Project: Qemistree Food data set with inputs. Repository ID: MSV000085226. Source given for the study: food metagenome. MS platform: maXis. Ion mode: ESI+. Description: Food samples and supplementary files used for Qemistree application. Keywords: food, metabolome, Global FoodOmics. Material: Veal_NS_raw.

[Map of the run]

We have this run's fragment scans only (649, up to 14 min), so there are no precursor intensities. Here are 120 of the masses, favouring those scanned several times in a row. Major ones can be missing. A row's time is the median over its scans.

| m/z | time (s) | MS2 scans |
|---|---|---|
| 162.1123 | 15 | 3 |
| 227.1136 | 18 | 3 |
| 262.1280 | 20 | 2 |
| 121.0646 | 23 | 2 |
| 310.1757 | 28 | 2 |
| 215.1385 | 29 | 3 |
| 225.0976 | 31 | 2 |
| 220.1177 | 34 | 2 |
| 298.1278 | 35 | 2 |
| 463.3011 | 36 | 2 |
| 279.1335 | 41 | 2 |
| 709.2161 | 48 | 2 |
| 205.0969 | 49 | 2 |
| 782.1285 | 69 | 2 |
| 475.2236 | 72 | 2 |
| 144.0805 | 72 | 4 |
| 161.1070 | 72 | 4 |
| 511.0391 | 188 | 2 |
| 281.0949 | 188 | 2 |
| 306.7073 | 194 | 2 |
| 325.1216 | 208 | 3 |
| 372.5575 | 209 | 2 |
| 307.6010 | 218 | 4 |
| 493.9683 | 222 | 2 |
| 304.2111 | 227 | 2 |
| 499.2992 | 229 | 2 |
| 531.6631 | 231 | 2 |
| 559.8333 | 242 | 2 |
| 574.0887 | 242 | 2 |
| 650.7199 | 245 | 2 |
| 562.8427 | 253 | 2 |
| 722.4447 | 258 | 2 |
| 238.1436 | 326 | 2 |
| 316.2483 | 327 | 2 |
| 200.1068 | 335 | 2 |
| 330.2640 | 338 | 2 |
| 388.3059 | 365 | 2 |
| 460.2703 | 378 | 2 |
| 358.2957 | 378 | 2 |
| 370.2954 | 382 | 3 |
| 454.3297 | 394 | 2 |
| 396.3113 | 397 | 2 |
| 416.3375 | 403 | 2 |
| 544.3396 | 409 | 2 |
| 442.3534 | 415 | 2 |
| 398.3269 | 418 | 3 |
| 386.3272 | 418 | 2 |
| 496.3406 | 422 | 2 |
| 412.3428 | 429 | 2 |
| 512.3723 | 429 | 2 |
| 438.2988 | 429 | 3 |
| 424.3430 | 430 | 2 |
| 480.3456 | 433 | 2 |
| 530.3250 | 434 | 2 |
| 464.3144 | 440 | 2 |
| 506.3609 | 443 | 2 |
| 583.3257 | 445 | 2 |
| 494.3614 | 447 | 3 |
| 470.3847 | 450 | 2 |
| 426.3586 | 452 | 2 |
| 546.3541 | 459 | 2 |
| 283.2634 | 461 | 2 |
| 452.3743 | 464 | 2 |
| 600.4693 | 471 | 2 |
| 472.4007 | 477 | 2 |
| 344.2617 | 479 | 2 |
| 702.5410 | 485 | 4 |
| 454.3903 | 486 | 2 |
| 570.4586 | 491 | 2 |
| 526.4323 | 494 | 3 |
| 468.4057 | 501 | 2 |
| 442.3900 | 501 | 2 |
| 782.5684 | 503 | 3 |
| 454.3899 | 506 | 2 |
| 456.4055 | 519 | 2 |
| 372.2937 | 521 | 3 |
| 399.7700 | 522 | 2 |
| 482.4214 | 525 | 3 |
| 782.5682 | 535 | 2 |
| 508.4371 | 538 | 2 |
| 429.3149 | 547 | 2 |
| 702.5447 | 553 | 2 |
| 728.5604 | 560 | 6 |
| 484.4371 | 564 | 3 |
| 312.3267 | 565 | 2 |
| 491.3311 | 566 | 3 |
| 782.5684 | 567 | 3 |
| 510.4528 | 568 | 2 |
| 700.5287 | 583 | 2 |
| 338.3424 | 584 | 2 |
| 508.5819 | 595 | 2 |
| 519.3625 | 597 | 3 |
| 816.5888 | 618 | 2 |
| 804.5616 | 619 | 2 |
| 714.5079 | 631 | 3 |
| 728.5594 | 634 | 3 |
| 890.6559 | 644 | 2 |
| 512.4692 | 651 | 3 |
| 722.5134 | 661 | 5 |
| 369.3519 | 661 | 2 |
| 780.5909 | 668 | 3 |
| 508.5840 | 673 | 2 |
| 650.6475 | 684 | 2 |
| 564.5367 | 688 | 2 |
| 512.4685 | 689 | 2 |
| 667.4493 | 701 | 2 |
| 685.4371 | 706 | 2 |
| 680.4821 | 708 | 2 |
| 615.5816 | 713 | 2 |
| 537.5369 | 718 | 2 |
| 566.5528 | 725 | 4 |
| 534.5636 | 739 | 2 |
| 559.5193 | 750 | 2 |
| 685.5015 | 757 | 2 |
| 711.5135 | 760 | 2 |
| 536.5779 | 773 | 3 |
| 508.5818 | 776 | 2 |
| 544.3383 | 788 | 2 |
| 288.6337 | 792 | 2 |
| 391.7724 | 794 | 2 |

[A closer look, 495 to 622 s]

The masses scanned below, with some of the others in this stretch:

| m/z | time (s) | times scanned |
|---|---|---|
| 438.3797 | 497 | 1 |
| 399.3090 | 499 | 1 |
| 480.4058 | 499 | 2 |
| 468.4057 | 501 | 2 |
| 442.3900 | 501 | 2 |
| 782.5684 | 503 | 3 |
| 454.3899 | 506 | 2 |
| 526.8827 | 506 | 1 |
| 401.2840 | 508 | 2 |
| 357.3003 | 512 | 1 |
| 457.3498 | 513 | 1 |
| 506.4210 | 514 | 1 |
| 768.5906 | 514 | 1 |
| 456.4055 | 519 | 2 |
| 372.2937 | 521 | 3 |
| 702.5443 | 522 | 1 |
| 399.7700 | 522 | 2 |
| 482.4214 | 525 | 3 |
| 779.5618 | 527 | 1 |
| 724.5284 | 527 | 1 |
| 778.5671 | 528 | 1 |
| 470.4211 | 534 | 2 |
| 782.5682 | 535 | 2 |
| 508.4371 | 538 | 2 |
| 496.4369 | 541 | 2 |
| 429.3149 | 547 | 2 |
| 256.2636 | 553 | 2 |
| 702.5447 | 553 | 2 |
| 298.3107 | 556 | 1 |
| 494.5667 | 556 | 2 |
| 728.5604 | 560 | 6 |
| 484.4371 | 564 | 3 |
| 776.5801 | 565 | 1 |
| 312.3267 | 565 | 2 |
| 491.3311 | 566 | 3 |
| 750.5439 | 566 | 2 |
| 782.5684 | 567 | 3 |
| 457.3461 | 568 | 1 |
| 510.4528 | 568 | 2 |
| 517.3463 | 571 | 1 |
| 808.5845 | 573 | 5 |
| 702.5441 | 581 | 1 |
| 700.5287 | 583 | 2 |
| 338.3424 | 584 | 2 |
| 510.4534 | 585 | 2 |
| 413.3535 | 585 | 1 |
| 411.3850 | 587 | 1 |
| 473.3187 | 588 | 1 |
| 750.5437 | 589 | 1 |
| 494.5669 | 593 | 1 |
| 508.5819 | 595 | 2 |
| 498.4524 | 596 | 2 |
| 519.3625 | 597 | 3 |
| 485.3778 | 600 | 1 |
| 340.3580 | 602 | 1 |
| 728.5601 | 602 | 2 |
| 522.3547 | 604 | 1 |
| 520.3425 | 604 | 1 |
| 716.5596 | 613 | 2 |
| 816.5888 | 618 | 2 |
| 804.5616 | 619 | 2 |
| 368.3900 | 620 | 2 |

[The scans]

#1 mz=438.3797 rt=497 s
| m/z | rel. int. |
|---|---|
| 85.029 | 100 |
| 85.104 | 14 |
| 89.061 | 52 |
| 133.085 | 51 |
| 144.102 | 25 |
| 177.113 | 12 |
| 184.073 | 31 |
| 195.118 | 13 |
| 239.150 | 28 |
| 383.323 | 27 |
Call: Low-mass fragments fit 144.102 C7H14NO2+, 85.029 C4H5O2+.

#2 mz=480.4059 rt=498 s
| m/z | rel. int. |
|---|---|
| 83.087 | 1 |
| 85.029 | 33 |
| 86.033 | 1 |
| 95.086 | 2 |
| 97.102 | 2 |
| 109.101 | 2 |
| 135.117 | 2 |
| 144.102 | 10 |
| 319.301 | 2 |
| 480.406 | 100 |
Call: Assigned ions: 319.301 C22H39O+, 144.102 C7H14NO2+, 109.101 C8H13+, 97.102 C7H13+, 95.086 C7H11+, 85.029 C4H5O2+. acylcarnitine; CAR 22:2; C29H53NO4; [M+H]+. Double-bond position and branching are not determined.

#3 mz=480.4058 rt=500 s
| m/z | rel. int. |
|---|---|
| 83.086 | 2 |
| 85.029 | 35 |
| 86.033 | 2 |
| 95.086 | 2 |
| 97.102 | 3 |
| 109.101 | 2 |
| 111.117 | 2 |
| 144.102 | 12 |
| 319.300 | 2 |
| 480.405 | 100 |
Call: Peaks explained: 144.102 C7H14NO2+, 85.029 C4H5O2+. [M+H]+ of CAR 22:2, C29H53NO4 (rule-based lipid annotation).

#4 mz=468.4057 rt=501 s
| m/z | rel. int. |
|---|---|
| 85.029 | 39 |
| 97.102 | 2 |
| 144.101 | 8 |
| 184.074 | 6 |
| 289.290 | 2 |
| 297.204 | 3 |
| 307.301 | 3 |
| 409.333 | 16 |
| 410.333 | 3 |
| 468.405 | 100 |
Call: Assigned product ions: 409.333 C25H45O4+, 85.029 C4H5O2+. Lipid: CAR 21:1 (C28H53NO4, [M+H]+).

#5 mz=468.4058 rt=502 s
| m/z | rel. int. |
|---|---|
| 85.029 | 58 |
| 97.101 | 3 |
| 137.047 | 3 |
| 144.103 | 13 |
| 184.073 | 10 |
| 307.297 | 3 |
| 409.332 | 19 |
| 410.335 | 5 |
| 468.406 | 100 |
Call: Fragment formulas: 409.332 C25H45O4+, 85.029 C4H5O2+. acylcarnitine; CAR 21:1; C28H53NO4; [M+H]+.

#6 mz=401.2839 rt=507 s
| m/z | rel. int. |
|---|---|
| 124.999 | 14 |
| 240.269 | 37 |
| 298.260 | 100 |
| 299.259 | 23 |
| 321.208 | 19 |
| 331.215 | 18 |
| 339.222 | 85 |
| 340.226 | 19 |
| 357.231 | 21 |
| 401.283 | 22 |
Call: Likely formula C21H40N2O3S ([M+H]+, ion C21H41N2O3S+). Confidence 0.74. Class: Carboxylic acids and derivatives. A better scan would help confirm this.
Chance of each structure for C21H40N2O3S [M+H]+: CCCCCCCCCCCCCCCC1NC(C(=O)NCC(=O)O)CS1 (in silico): 0.15 | something else: 0.85

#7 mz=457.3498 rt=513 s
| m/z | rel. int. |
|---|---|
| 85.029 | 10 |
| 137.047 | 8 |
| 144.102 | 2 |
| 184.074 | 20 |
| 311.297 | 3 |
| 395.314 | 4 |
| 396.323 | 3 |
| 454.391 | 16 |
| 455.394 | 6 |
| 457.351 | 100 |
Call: Low-mass fragments fit 144.102 C7H14NO2+, 85.029 C4H5O2+.

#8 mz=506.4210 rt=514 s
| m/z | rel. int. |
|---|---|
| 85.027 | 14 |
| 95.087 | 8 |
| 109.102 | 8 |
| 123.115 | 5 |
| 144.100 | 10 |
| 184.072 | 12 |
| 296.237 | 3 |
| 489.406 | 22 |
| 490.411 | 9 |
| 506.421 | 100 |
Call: Low-mass fragments fit 109.102 C8H13+.

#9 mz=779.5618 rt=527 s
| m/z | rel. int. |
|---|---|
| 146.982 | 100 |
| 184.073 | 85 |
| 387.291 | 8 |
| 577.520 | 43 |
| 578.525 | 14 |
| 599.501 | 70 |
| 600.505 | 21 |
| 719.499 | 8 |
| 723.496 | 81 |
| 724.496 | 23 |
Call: Neutral losses: C6H12O6 to 599.501.

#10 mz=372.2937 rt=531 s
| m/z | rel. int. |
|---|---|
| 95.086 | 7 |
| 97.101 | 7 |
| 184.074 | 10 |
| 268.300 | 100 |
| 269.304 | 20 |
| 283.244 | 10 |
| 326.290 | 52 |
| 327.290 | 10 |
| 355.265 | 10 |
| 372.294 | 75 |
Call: Neutral losses: CH2O2 to 326.290. Ion formula probably C21H42NO2S+. This spectrum alone may not be enough to confirm it. Confidence 0.58.
Chance of each structure for C21H41NO2S [M+H]+: CCCCCCCCCCCCCCCCCC1NC(C(=O)O)CS1 (in silico): 0.11 | something else: 0.89

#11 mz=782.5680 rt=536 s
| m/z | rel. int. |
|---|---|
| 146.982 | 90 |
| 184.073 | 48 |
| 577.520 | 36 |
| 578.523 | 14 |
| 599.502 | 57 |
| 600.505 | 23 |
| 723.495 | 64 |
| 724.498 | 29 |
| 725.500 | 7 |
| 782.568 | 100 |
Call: Fragments: 723.495 C39H73NaO8P+, 146.982 C2H5NaO4P+. Likely formula C42H82NO8P ([M+Na]+, ion C42H82NNaO8P+). Confidence 0.96. Class: Glycerophospholipids.

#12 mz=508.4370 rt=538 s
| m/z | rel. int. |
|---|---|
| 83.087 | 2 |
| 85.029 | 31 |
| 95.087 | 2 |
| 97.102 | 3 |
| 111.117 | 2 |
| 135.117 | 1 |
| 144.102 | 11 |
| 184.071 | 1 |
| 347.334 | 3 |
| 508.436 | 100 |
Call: Assigned product ions: 144.102 C7H14NO2+, 85.029 C4H5O2+. Level 3: CAR 24:2 | C31H57NO4 | [M+H]+.

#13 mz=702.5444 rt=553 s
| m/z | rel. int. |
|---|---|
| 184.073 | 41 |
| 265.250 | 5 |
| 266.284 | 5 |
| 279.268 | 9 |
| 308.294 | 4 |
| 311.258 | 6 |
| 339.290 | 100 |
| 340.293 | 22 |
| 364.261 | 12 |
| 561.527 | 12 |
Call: Fragment formulas: 561.527 C37H69O3+, 364.261 C18H39NO4P+, 339.290 C21H39O3+, 279.268 C19H35O+. Composition C39H77NO7P+; not identified further. Confidence 1.00.

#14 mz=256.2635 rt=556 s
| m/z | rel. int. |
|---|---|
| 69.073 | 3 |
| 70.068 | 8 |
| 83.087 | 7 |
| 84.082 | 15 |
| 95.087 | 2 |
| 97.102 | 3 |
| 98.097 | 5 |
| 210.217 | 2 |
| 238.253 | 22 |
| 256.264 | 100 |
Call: Neutral losses: H2O to 238.253. Composition C16H34NO+; not identified further. A better scan would help confirm this.

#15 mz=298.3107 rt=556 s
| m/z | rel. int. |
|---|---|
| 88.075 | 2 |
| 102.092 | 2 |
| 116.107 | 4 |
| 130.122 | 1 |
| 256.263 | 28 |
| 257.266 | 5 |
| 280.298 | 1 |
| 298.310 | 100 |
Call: Neutral losses: C3H6 to 256.263. Likely formula C19H39NO ([M+H]+, ion C19H40NO+). Confidence 0.99. Class: Fatty Acyls.
Chance of each structure for C19H39NO [M+H]+: Hexadecanoic acid propylamide, CCCCCCCCCCCCCCCC(=O)NCCC: 0.15 | Palmitoylisopropylamide, CCCCCCCCCCCCCCCC(=O)NC(C)C: 0.09 | something else: 0.76

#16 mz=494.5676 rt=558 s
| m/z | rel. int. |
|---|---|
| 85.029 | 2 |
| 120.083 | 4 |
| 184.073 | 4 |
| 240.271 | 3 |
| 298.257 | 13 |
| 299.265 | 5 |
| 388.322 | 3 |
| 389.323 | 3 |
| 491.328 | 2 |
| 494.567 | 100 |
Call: Ion formula probably C34H72N+. A better scan would help confirm this.

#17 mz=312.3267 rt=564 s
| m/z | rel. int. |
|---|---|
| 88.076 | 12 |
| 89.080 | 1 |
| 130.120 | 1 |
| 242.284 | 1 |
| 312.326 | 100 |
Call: Fragment formulas: 242.284 C16H36N+, 88.076 C4H10NO+. Likely formula C20H41NO ([M+H]+, ion C20H42NO+). Confidence 0.99.
Chance of each structure for C20H41NO [M+H]+: N-hexadecylbutanamide, CCCCCCCCCCCCCCCCNC(=O)CCC: 0.14 | N-hexadecyl-2-methylpropanamide, CCCCCCCCCCCCCCCCNC(=O)C(C)C: 0.05 | something else: 0.81

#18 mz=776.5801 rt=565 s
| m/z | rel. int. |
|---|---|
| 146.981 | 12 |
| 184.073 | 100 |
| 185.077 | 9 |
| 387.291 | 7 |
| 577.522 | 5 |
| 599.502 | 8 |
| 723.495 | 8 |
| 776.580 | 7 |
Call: Assigned product ions: 599.502 C39H67O4+, 577.522 C37H69O4+, 387.291 C25H39O3+. Ion formula probably C42H83NO9P+. Confidence 0.62.

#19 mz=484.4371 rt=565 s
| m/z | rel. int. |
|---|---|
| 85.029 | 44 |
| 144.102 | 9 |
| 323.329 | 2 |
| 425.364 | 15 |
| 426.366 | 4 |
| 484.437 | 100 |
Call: Fragments: 425.364 C26H49O4+, 85.029 C4H5O2+. acylcarnitine; CAR 22:0; C29H57NO4; [M+H]+. The spectrum gives chain length, not branching or attachment site.

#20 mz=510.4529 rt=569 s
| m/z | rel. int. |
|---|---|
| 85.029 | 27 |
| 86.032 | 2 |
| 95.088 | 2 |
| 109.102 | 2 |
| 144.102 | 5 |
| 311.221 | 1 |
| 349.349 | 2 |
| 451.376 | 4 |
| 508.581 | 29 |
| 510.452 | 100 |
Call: Assigned ions: 451.376 C28H51O4+, 311.221 C18H31O4+, 144.102 C7H14NO2+, 109.102 C8H13+, 85.029 C4H5O2+. acylcarnitine; CAR 24:1; C31H59NO4; [M+H]+.

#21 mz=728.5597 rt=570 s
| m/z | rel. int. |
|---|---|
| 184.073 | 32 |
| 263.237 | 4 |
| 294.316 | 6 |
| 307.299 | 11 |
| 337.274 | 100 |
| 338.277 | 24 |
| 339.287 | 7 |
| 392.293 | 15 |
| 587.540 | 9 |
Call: Fragment formulas: 587.540 C39H71O3+, 337.274 C21H37O3+, 307.299 C21H39O+, 294.316 C20H40N+, 263.237 C18H31O+. Composition C41H79NO7P+; not identified further. Confidence 1.00.

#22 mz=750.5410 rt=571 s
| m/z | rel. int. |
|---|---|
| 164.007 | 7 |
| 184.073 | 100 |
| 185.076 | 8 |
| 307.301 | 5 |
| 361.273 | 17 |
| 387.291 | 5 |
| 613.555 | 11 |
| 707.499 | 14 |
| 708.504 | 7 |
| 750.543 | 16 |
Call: Composition C41H78NNaO7P+; not identified further. Confidence 0.97. Class: Glycerophospholipids. Another ion of the same compound would help confirm this.

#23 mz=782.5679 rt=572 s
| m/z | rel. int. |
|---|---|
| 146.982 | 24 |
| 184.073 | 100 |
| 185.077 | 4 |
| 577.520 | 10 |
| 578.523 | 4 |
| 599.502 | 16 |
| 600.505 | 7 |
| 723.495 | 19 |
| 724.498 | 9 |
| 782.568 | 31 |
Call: Peaks explained: 723.495 C39H73NaO8P+, 146.982 C2H5NaO4P+. Composition C42H82NNaO8P+; not identified further. Confidence 0.97.

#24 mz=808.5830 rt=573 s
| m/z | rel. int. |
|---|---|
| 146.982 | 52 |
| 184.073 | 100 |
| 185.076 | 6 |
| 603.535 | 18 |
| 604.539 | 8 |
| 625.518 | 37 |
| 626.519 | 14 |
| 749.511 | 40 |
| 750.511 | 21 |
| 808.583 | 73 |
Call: C44H84NNaO8P+ fits the precursor's mass; [M+Na]+ of C44H84NO8P. Structure not assigned.

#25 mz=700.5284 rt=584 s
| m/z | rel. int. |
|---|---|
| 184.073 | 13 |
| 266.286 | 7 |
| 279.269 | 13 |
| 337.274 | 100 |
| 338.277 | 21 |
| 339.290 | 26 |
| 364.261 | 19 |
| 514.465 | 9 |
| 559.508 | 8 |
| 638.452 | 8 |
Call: Assigned product ions: 364.261 C18H39NO4P+, 339.290 C21H39O3+, 337.274 C21H37O3+. Composition C39H75NO7P+; not identified further. Confidence 1.00. Class: Glycerophospholipids.

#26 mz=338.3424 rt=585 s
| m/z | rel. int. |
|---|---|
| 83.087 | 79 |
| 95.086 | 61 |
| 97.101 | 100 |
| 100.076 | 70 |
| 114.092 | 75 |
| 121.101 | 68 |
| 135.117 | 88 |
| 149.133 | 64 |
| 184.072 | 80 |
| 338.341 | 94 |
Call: Assigned ions: 135.117 C10H15+, 97.101 C7H13+, 83.087 C6H11+. FA 22:1 amide, C22H43NO, [M+H]+ (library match). Belongs to fatty acid amide.

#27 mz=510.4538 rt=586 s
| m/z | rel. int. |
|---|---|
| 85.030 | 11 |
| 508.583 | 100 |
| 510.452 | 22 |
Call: Ion formula probably C31H60NO4+. Some main peaks are unassigned, so the spectrum may be mixed.

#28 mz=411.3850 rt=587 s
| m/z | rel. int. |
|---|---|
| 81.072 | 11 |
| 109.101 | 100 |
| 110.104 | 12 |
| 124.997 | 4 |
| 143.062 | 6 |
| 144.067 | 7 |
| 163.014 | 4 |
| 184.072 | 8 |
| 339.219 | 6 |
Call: Low-mass fragments fit 109.101 C8H13+. Formula candidates: C26H51O3+, score 0.22.

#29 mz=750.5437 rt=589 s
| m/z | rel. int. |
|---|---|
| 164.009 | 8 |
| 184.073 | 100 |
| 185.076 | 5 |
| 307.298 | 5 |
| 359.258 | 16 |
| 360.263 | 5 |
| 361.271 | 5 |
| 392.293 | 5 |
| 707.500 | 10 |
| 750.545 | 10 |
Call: Ion formula probably C43H77NO7P+. Confidence 0.82. Class: Glycerophospholipids.

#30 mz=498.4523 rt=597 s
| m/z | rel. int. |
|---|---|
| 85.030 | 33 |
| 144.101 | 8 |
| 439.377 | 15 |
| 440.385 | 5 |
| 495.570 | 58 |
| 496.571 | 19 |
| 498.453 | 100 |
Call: Lipid: CAR 23:0 (C30H59NO4, [M+H]+).

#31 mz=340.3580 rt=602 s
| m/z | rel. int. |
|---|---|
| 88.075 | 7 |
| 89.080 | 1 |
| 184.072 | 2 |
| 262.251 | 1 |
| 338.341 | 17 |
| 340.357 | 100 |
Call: Composition C22H46NO+; not identified further.

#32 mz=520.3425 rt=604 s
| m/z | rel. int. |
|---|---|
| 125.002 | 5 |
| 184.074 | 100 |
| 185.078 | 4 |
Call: Likely the lipid LPC 18:2 (C26H50NO7P, [M+H]+). Confidence 0.84.

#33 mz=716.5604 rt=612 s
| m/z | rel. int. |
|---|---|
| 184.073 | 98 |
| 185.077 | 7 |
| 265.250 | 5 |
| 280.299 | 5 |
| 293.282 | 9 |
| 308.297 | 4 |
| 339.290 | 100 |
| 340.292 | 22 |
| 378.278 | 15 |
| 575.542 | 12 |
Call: Neutral losses: C2H8NO4P to 575.542. Peaks explained: 575.542 C38H71O3+, 339.290 C21H39O3+, 280.299 C19H38N+. Ion formula probably C40H79NO7P+. Confidence 0.88. Class: Glycerophospholipids.

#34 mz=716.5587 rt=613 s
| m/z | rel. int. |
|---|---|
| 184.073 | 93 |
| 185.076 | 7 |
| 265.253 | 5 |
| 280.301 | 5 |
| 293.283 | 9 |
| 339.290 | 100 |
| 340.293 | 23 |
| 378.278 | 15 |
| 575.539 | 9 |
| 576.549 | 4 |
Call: Fragment formulas: 576.549 C34H75NO3P+, 575.539 C38H71O3+, 339.290 C21H39O3+, 293.283 C20H37O+, 280.301 C19H38N+, 265.253 C18H33O+. Ion formula probably C40H79NO7P+. Confidence 0.88.

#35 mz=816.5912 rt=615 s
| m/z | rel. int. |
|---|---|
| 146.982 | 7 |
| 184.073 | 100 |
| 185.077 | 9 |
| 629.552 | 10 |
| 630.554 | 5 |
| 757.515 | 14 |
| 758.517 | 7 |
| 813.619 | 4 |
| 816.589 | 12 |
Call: Neutral losses: C3H9N to 757.515. Fragment formulas: 757.515 C43H75NaO7P+, 146.982 C2H5NaO4P+. Ion formula probably C46H84NNaO7P+. Confidence 0.85. Class: Glycerophospholipids.

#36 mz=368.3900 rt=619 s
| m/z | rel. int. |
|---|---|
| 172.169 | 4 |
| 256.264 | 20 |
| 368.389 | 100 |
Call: Likely formula C24H49NO ([M+H]+, ion C24H50NO+). Confidence 0.82. Class: Fatty Acyls.
Chance of each structure for C24H49NO [M+H]+: N-octylhexadecanamide, CCCCCCCCCCCCCCCC(=O)NCCCCCCCC: 0.27 | N-tetradecyldecanamide, CCCCCCCCCCCCCCNC(=O)CCCCCCCCC: 0.16 | N-dodecyldodecanamide, CCCCCCCCCCCCNC(=O)CCCCCCCCCCC: 0.04 | something else: 0.53

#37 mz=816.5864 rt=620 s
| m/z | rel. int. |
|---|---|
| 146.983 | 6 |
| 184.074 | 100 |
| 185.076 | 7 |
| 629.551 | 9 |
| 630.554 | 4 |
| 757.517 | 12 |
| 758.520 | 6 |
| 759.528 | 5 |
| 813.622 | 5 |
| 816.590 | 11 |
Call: Fragments: 759.528 C43H77NaO7P+, 757.517 C43H75NaO7P+, 146.983 C2H5NaO4P+. Ion formula probably C46H84NNaO7P+. Confidence 0.85.

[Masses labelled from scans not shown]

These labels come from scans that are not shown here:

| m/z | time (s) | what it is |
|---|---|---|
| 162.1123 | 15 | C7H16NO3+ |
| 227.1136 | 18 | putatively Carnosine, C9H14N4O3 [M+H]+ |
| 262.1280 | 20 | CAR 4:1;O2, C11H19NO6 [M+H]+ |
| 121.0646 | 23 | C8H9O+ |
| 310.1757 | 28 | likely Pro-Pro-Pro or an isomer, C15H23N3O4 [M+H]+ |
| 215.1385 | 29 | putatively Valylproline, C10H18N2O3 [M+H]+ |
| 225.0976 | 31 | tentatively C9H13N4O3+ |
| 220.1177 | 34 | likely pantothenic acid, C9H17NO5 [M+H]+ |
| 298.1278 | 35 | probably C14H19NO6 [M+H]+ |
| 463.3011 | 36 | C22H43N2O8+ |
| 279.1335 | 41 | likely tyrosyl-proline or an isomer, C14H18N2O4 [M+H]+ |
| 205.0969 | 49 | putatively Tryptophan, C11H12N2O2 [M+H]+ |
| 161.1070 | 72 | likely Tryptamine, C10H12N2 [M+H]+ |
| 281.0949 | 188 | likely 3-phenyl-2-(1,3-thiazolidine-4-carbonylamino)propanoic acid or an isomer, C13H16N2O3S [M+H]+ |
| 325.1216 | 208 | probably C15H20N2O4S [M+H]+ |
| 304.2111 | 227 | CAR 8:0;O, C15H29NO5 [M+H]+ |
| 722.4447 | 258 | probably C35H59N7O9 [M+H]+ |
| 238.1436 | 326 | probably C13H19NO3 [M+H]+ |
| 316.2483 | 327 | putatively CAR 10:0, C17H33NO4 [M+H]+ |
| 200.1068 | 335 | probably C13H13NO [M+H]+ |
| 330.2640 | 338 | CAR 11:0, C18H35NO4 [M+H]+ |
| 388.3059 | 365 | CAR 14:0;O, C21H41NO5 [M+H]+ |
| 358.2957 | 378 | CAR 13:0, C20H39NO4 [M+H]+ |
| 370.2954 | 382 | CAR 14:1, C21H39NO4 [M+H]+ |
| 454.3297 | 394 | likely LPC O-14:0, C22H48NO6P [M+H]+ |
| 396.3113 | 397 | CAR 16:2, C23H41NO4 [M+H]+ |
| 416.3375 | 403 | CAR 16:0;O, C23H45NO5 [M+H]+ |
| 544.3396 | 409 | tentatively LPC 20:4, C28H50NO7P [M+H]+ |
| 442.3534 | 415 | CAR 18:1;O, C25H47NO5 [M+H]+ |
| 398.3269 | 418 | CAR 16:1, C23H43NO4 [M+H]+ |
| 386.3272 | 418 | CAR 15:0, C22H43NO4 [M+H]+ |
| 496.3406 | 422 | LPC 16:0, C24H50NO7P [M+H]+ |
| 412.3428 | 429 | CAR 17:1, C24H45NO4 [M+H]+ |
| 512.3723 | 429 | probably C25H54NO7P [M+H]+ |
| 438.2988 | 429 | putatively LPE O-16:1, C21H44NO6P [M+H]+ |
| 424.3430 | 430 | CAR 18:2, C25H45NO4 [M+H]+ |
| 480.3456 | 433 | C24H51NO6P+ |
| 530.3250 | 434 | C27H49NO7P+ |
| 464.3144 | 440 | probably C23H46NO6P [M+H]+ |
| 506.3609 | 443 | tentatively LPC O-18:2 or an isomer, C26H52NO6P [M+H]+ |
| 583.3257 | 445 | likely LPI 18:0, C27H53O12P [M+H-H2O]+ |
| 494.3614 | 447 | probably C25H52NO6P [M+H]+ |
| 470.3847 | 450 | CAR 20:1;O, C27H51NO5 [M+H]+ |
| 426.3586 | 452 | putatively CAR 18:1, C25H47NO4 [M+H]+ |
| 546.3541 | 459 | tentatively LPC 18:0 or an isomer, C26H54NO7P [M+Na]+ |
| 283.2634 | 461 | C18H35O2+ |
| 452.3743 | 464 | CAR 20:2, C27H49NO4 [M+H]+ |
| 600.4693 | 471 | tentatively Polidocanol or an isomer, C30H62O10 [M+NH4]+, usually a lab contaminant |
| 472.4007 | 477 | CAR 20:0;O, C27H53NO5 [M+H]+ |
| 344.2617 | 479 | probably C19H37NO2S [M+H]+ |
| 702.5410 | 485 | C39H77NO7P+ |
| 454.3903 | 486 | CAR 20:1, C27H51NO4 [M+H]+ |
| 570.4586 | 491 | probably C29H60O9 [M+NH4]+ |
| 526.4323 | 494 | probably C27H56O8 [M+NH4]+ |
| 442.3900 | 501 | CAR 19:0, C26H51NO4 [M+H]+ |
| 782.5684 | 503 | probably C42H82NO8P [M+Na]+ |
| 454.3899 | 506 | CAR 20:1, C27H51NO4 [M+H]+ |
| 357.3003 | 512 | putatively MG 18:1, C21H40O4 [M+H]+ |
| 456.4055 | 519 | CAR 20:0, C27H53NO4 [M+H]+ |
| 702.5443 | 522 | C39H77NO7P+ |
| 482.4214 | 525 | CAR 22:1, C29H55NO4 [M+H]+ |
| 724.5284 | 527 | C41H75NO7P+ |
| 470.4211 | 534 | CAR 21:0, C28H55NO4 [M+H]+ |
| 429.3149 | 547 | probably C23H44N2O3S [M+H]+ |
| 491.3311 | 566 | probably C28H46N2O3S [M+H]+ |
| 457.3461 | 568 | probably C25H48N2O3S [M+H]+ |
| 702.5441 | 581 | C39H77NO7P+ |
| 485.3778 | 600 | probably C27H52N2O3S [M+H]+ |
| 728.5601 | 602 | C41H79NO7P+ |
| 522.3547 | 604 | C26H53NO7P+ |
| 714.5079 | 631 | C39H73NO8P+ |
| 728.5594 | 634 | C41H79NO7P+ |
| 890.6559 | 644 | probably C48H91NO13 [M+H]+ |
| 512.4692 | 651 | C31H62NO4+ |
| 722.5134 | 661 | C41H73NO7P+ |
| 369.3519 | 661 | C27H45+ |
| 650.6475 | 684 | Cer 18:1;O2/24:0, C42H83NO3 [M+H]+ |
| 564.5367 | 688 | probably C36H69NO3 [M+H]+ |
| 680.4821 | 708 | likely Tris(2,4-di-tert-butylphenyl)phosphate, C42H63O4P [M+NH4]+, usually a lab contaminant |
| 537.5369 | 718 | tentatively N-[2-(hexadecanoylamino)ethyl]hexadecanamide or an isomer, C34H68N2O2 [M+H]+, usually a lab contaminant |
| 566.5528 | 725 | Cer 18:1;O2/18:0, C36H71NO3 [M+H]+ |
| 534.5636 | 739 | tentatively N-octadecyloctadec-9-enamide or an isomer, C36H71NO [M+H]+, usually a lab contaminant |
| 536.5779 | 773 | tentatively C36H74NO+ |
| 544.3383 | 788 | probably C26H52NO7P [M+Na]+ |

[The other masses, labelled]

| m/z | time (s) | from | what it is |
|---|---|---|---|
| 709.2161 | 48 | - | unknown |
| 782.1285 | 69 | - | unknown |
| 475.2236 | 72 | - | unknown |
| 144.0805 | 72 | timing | probably [M+H-NH3]+ of the molecule that gives 161.1070 (likely Tryptamine) |
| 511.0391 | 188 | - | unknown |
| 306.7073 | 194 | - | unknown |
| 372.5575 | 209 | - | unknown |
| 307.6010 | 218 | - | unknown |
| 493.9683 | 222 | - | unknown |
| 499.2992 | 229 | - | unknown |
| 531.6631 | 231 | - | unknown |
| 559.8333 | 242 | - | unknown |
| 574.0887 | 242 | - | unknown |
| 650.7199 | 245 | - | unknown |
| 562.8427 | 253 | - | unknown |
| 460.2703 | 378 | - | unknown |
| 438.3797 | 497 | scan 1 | unknown |
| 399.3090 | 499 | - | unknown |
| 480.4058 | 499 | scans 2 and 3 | CAR 22:2, C29H53NO4 [M+H]+ |
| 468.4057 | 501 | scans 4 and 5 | CAR 21:1, C28H53NO4 [M+H]+ |
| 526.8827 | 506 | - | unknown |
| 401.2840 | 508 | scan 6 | probably C21H40N2O3S [M+H]+ |
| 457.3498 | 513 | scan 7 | unknown |
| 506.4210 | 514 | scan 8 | unknown |
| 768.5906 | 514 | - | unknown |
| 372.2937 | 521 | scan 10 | tentatively C21H42NO2S+ |
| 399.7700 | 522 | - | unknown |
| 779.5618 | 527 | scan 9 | unknown |
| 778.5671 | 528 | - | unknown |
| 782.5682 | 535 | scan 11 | probably C42H82NO8P [M+Na]+ |
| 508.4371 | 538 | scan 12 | CAR 24:2, C31H57NO4 [M+H]+ |
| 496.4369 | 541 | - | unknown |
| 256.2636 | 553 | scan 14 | probably C16H34NO+ |
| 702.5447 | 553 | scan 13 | C39H77NO7P+ |
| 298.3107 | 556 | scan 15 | probably C19H39NO [M+H]+ |
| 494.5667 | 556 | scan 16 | tentatively C34H72N+ |
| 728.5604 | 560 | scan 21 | C41H79NO7P+ |
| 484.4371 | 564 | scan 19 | CAR 22:0, C29H57NO4 [M+H]+ |
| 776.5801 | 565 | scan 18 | tentatively C42H83NO9P+ |
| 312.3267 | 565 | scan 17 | probably C20H41NO [M+H]+ |
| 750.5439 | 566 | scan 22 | probably C41H78NNaO7P+ |
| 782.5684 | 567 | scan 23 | C42H82NNaO8P+ |
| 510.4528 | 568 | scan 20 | CAR 24:1, C31H59NO4 [M+H]+ |
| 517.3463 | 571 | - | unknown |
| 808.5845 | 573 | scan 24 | probably C44H84NO8P [M+Na]+ |
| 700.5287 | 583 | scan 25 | C39H75NO7P+ |
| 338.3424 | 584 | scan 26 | putatively FA 22:1 amide, C22H43NO [M+H]+, usually a lab contaminant |
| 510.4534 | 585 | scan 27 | tentatively C31H60NO4+ (the spectrum may be mixed) |
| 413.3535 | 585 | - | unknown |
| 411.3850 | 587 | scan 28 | unknown |
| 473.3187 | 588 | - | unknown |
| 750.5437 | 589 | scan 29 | tentatively C43H77NO7P+ |
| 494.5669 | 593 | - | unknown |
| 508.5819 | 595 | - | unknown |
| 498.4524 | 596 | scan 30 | CAR 23:0, C30H59NO4 [M+H]+ |
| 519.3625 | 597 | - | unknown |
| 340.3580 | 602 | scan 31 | probably C22H46NO+ |
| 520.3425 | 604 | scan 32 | likely LPC 18:2, C26H50NO7P [M+H]+ |
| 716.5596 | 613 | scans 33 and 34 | tentatively C40H79NO7P+ |
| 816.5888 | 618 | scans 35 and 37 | tentatively C46H84NNaO7P+ |
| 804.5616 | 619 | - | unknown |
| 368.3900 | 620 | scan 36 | probably C24H49NO [M+H]+ |
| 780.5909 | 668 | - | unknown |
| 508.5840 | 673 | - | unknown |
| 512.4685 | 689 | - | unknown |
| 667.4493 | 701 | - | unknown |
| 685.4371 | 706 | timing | probably [M+Na]+ of the molecule that gives 680.4821 (likely Tris(2,4-di-tert-butylphenyl)phosphate), usually a lab contaminant |
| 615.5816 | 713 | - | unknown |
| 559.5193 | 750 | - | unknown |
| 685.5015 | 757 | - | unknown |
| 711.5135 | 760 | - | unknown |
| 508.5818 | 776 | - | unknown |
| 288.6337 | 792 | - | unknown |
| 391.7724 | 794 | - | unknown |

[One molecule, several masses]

- At 72 s, 2 masses probably come from one molecule, likely Tryptamine (C10H12N2): 161.1070 [M+H]+ and 144.0805 [M+H-NH3]+.
- At 708 s, 2 masses probably come from one molecule, likely Tris(2,4-di-tert-butylphenyl)phosphate (C42H63O4P), usually a lab contaminant: 680.4821 [M+NH4]+ and 685.4371 [M+Na]+.